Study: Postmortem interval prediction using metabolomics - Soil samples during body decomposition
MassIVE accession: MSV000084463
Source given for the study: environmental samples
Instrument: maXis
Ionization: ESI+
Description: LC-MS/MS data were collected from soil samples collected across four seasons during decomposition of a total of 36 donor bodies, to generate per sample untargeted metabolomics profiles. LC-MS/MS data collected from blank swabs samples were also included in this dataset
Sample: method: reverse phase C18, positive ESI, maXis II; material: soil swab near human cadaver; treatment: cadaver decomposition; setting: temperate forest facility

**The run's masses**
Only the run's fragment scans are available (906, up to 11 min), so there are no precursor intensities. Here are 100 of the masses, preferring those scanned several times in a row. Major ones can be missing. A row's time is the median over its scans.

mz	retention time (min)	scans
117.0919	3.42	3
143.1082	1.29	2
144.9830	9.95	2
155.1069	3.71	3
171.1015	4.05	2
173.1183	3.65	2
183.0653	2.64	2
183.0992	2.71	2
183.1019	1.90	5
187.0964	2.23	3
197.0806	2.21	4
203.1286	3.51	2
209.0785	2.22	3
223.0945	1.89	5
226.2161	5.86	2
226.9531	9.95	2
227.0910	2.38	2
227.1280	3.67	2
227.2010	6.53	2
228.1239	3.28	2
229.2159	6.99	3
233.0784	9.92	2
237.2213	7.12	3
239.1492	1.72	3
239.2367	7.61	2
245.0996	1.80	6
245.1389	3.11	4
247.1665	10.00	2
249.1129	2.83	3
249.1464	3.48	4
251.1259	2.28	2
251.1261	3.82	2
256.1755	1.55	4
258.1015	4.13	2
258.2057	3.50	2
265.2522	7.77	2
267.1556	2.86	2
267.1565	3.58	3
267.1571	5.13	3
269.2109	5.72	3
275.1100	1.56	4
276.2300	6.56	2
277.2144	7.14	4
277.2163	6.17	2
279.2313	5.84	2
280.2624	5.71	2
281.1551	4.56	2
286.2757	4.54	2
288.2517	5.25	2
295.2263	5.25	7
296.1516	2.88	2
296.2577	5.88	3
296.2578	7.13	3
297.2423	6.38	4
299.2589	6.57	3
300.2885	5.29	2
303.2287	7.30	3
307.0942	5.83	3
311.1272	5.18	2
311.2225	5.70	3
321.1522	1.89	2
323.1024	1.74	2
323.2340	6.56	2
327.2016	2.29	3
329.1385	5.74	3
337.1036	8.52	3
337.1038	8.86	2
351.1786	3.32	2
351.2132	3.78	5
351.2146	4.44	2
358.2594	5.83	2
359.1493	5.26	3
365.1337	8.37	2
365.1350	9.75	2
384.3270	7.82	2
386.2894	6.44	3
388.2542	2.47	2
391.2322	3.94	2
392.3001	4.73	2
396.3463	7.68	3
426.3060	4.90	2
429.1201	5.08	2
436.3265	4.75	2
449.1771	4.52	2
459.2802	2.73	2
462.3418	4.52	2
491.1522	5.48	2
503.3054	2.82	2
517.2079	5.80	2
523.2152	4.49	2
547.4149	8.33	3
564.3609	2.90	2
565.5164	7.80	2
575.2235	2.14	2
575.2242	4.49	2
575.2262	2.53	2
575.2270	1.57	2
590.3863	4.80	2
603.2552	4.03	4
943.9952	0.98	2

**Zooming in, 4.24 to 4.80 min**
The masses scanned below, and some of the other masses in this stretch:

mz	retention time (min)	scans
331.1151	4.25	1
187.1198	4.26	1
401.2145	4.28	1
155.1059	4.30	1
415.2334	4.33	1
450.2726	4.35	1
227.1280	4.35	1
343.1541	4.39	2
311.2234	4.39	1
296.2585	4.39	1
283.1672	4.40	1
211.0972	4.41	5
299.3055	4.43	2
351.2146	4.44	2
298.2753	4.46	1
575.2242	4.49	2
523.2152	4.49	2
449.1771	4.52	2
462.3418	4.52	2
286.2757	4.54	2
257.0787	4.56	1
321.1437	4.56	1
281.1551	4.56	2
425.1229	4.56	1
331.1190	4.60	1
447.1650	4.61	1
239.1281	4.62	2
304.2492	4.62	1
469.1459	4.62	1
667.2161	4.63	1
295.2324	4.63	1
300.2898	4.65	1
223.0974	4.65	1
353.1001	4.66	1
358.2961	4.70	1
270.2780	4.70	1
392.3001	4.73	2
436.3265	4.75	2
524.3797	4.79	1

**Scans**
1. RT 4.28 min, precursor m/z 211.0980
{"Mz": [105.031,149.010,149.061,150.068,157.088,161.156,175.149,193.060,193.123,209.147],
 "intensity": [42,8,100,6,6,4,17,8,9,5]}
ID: [M+H]+ of C11H14O4, probably 2-(2-Hydroxyethoxy)ethyl benzoate, O=C(OCCOCCO)c1ccccc1. Estimated probability 0.76. Class: Benzene and substituted derivatives. A better scan would help confirm this.
Possible structures for C11H14O4 [M+H]+ (probability):
- 2-(2-Hydroxyethoxy)ethyl benzoate, O=C(OCCOCCO)c1ccccc1, p=76%
- other, p=24%
Fragment ions:
- m/z 157.088 C8H13O3+ (C3H2O lost)
- m/z 149.061 C9H9O2+ (*CCOC(=O)c1ccccc1)

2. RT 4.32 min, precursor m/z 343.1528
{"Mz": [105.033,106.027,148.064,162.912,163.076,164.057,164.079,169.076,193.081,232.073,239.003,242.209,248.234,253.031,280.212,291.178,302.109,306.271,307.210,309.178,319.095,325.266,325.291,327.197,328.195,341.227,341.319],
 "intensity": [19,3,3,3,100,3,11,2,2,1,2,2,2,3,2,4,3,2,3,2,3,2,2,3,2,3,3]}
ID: Tentatively Di(propylene glycol) dibenzoate, CC(COCC(C)OC(=O)c1ccccc1)OC(=O)c1ccccc1 (C20H22O5, [M+H]+). A better scan would help confirm this. Estimated probability 0.59.
Possible structures for C20H22O5 [M+H]+ (probability):
- Di(propylene glycol) dibenzoate, CC(COCC(C)OC(=O)c1ccccc1)OC(=O)c1ccccc1, p=59%
- 3-(3-benzoyloxypropoxy)propyl benzoate, O=C(OCCCOCCCOC(=O)c1ccccc1)c1ccccc1, p=6%
- 2-(2-benzoyloxypropoxy)propyl benzoate, CC(COC(=O)c1ccccc1)OCC(C)OC(=O)c1ccccc1, p=6%
- other, p=29%
Fragment ions:
- m/z 163.076 C10H11O2+
- m/z 105.033 C7H5O+

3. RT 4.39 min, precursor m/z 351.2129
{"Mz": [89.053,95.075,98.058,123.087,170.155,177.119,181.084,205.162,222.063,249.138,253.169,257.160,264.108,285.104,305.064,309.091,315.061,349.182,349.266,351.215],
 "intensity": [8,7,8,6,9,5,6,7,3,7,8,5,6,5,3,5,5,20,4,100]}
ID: Tentative composition C18H32NaO5+. Another ion of the same compound would help confirm this.

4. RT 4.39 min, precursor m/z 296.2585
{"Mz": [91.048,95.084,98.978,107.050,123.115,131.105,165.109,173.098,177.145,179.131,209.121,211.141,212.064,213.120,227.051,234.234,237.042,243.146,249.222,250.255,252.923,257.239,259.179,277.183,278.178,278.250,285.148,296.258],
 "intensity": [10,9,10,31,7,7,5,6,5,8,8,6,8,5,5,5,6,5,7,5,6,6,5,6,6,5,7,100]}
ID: Tentative composition C18H34NO2+.

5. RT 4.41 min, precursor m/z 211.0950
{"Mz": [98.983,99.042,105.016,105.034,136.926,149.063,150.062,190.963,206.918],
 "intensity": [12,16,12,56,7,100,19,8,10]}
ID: Ion formula C11H15O4+; adduct and structure open. A better scan would help confirm this. Much of the strong signal is not assigned to this ion.

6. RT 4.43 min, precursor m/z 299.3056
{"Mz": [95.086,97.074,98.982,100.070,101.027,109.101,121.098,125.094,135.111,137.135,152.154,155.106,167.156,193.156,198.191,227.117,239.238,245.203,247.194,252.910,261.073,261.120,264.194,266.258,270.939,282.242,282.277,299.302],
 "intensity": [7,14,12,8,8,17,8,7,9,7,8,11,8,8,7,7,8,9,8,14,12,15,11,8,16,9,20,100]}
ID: Unknown.

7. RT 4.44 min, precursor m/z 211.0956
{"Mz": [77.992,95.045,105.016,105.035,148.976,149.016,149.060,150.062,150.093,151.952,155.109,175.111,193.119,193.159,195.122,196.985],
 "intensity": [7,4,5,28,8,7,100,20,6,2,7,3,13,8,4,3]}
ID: [M+H]+ of C11H14O4, probably 2-(2-Hydroxyethoxy)ethyl benzoate, O=C(OCCOCCO)c1ccccc1. Estimated probability 0.77. Class: Benzene and substituted derivatives. A better scan would help confirm this.
Possible structures for C11H14O4 [M+H]+ (probability):
- 2-(2-Hydroxyethoxy)ethyl benzoate, O=C(OCCOCCO)c1ccccc1, p=77%
- other, p=23%
Fragment ions:
- m/z 149.060 C9H9O2+ (*CCOC(=O)c1ccccc1)
- m/z 105.035 C7H5O+ benzoyl

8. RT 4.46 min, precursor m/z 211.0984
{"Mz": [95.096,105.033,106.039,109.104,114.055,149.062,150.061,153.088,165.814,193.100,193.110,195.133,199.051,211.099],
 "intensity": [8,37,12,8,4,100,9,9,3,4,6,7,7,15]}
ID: Tentative composition C11H15O4+. A better scan would help confirm this. Much of the strong signal is not assigned to this ion.

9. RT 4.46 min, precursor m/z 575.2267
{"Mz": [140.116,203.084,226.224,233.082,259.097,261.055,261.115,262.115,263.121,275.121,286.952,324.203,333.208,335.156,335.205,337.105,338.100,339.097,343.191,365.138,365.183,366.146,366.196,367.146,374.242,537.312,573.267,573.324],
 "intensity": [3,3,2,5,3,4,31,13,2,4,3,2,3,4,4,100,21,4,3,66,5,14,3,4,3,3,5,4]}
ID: Likely formula C31H36O9 ([M+Na]+, ion C31H36NaO9+). Estimated probability 0.75.
Fragment ions:
- m/z 365.183 C16H29O9+
- m/z 339.097 C21H16NaO3+
- m/z 233.082 C13H13O4+

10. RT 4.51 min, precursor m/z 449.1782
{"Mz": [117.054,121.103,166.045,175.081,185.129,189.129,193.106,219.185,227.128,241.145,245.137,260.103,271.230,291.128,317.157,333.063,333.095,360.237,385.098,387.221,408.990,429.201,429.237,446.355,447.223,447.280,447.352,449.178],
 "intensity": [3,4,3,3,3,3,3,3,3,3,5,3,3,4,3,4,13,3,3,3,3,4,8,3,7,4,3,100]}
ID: Small ions: 121.103 C9H13+, 117.054 C5H9O3+.

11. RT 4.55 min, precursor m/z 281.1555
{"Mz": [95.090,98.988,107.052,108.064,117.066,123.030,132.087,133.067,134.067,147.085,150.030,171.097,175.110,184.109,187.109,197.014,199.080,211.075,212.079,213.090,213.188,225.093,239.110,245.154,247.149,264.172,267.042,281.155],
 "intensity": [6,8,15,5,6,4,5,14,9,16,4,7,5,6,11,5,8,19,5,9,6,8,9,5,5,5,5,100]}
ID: Losses from the precursor: C3H6 to 239.110, C4H8 to 225.093. Small ions: 108.064 C3H10NO3+.

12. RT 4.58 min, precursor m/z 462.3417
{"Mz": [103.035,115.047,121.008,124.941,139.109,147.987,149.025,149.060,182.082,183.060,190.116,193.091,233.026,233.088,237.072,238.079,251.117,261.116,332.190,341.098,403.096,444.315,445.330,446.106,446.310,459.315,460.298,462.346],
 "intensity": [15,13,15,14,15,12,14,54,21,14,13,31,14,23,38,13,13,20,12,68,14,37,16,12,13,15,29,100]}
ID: Ion formula C24H48NO7+; adduct and structure open. A better scan would help confirm this. Much of the strong signal is not assigned to this ion.

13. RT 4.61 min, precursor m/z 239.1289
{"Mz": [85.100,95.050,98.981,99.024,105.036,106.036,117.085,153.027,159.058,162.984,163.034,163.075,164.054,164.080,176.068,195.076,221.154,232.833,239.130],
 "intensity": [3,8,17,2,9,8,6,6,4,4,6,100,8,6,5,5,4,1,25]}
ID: Likely formula C13H18O4 ([M+H]+, ion C13H19O4+). Estimated probability 0.93. Class: Benzene and substituted derivatives. A better scan would help confirm this.
Possible structures for C13H18O4 [M+H]+ (probability):
- 1-(2-hydroxypropoxy)propan-2-yl benzoate, CC(O)COCC(C)OC(=O)c1ccccc1, p=17%
- 1-(1-hydroxypropan-2-yloxy)propan-2-yl benzoate, CC(CO)OCC(C)OC(=O)c1ccccc1, p=8%
- 2-(2-hydroxypropoxy)propyl benzoate, CC(O)COC(C)COC(=O)c1ccccc1, p=8%
- 3-(3-hydroxypropoxy)propyl benzoate, O=C(OCCCOCCCO)c1ccccc1, p=5%
- 2-(1-hydroxypropan-2-yloxy)propyl benzoate, CC(CO)OC(C)COC(=O)c1ccccc1, p=4%
- other, p=58%
Fragment ions:
- m/z 239.130 C13H19O4+ precursor
- m/z 163.075 C10H11O2+ (C3H8O2 lost)
- m/z 95.050 C6H7O+

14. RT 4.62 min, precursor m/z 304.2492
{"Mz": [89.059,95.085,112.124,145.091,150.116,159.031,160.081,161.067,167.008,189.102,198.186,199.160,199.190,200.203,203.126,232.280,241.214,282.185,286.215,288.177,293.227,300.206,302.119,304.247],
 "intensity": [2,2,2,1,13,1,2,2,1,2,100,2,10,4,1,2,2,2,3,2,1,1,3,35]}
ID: Likely formula C16H33NO4 ([M+H]+, ion C16H34NO4+). Estimated probability 0.97.
Possible structures for C16H33NO4 [M+H]+ (probability):
- CCCCCCCCCC(=O)NCCOCCOCCO (in silico), p=23%
- other, p=77%
Fragment ions:
- m/z 304.247 C16H34NO4+ precursor
- m/z 198.186 C12H24NO+

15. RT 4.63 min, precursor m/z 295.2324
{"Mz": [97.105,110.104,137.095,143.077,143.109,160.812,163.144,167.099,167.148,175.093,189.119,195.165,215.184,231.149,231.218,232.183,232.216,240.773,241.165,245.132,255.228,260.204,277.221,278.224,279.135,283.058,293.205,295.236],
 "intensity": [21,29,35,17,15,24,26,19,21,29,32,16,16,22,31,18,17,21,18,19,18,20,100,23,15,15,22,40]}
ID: Losses from the precursor: H2O to 277.221, CH2O2 + H2O to 231.218.

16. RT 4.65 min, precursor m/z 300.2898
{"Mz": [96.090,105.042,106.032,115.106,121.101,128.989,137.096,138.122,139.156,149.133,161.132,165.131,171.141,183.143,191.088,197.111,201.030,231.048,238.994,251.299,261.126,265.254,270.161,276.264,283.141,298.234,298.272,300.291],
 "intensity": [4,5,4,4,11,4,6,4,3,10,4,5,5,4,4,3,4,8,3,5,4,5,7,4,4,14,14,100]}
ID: Tentative composition C18H38NO2+.

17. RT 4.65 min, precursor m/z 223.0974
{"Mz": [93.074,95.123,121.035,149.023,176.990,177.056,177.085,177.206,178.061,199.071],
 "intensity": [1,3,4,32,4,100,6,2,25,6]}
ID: Diethyl phthalate, CCOC(=O)c1ccccc1C(=O)OCC; C12H14O4, [M+H]+. No standard was run. Estimated probability 0.94.
Possible structures for C12H14O4 [M+H]+ (probability):
- Diethyl phthalate, CCOC(=O)c1ccccc1C(=O)OCC, p=94%
- other, p=6%
Fragment ions:
- m/z 177.056 C10H9O3+ (C2H6O lost)
- m/z 149.023 C8H5O3+ (C4H10O lost)

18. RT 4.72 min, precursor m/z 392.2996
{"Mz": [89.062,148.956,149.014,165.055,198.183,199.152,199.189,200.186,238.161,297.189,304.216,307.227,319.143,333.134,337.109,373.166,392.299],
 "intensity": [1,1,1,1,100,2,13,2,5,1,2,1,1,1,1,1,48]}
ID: Likely formula C20H41NO6 ([M+H]+, ion C20H42NO6+). Estimated probability 0.82.
Possible structures for C20H41NO6 [M+H]+ (probability):
- CCCCCCCCCC(=O)NCCOCCOCCOCCOCCO (in silico), p=23%
- other, p=77%
Fragment ions:
- m/z 392.299 C20H42NO6+ precursor
- m/z 198.183 C12H24NO+

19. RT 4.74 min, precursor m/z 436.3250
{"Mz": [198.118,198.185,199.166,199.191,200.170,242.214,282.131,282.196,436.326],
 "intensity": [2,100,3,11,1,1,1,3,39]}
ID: Likely formula C22H45NO7 ([M+H]+, ion C22H46NO7+). Estimated probability 0.97.
Possible structures for C22H45NO7 [M+H]+ (probability):
- CCCCCCCCCC(=O)NCCOCCOCCOCCOCCOCCO (in silico), p=23%
- other, p=77%
Fragment ions:
- m/z 436.326 C22H46NO7+ precursor
- m/z 198.185 C12H24NO+

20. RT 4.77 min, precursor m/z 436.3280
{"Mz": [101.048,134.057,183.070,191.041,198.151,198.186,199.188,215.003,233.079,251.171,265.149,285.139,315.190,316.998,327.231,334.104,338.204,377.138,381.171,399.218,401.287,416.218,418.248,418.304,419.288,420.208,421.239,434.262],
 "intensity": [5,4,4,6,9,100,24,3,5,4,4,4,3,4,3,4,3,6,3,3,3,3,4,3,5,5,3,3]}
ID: Likely formula C22H45NO7 ([M+H]+, ion C22H46NO7+). A better scan would help confirm this. Estimated probability 0.90.
Possible structures for C22H45NO7 [M+H]+ (probability):
- CCCCCCCCCC(=O)NCCOCCOCCOCCOCCOCCO (in silico), p=21%
- other, p=79%
Fragment ions:
- m/z 198.186 C12H24NO+

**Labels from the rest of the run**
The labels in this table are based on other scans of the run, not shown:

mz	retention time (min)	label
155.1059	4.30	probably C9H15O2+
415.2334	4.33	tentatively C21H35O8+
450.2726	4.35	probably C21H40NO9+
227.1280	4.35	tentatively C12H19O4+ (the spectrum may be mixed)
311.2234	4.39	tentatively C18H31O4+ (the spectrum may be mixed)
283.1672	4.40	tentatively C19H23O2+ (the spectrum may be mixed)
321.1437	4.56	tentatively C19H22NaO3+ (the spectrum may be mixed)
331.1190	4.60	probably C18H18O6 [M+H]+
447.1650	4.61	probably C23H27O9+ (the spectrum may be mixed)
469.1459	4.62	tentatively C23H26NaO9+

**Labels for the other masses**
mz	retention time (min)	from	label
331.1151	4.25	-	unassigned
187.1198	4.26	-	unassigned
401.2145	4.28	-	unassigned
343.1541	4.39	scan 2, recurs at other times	tentatively Di(propylene glycol) dibenzoate, C20H22O5 [M+H]+, usually a lab contaminant (perhaps background, or a peak's tail)
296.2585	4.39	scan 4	tentatively C18H34NO2+
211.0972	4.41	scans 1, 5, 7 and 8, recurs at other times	likely 2-(2-Hydroxyethoxy)ethyl benzoate, C11H14O4 [M+H]+, usually a lab contaminant (perhaps background, or a peak's tail)
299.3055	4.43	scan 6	unassigned
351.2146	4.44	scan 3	tentatively C18H32NaO5+
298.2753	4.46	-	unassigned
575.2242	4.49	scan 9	probably C31H36O9 [M+Na]+
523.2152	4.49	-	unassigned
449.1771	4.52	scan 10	unassigned
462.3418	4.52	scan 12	probably C24H48NO7+ (the spectrum may be mixed)
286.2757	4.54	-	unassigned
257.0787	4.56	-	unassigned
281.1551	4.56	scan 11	unassigned
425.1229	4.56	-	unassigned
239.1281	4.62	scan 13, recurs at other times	probably C13H18O4 [M+H]+ (perhaps background, or a peak's tail)
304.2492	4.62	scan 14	probably C16H33NO4 [M+H]+
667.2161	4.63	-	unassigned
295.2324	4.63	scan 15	unassigned
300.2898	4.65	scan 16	tentatively C18H38NO2+
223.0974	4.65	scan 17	Diethyl phthalate, C12H14O4 [M+H]+, usually a lab contaminant
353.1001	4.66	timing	probably [M+Na]+ of the molecule that gives 331.1190 (C18H18O6)
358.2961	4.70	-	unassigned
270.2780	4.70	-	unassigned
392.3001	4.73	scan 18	probably C20H41NO6 [M+H]+
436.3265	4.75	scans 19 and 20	probably C22H45NO7 [M+H]+
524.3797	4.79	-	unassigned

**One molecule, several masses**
- At 4.60 min, 2 masses probably come from one molecule, C18H18O6: 331.1190 [M+H]+ and 353.1001 [M+Na]+.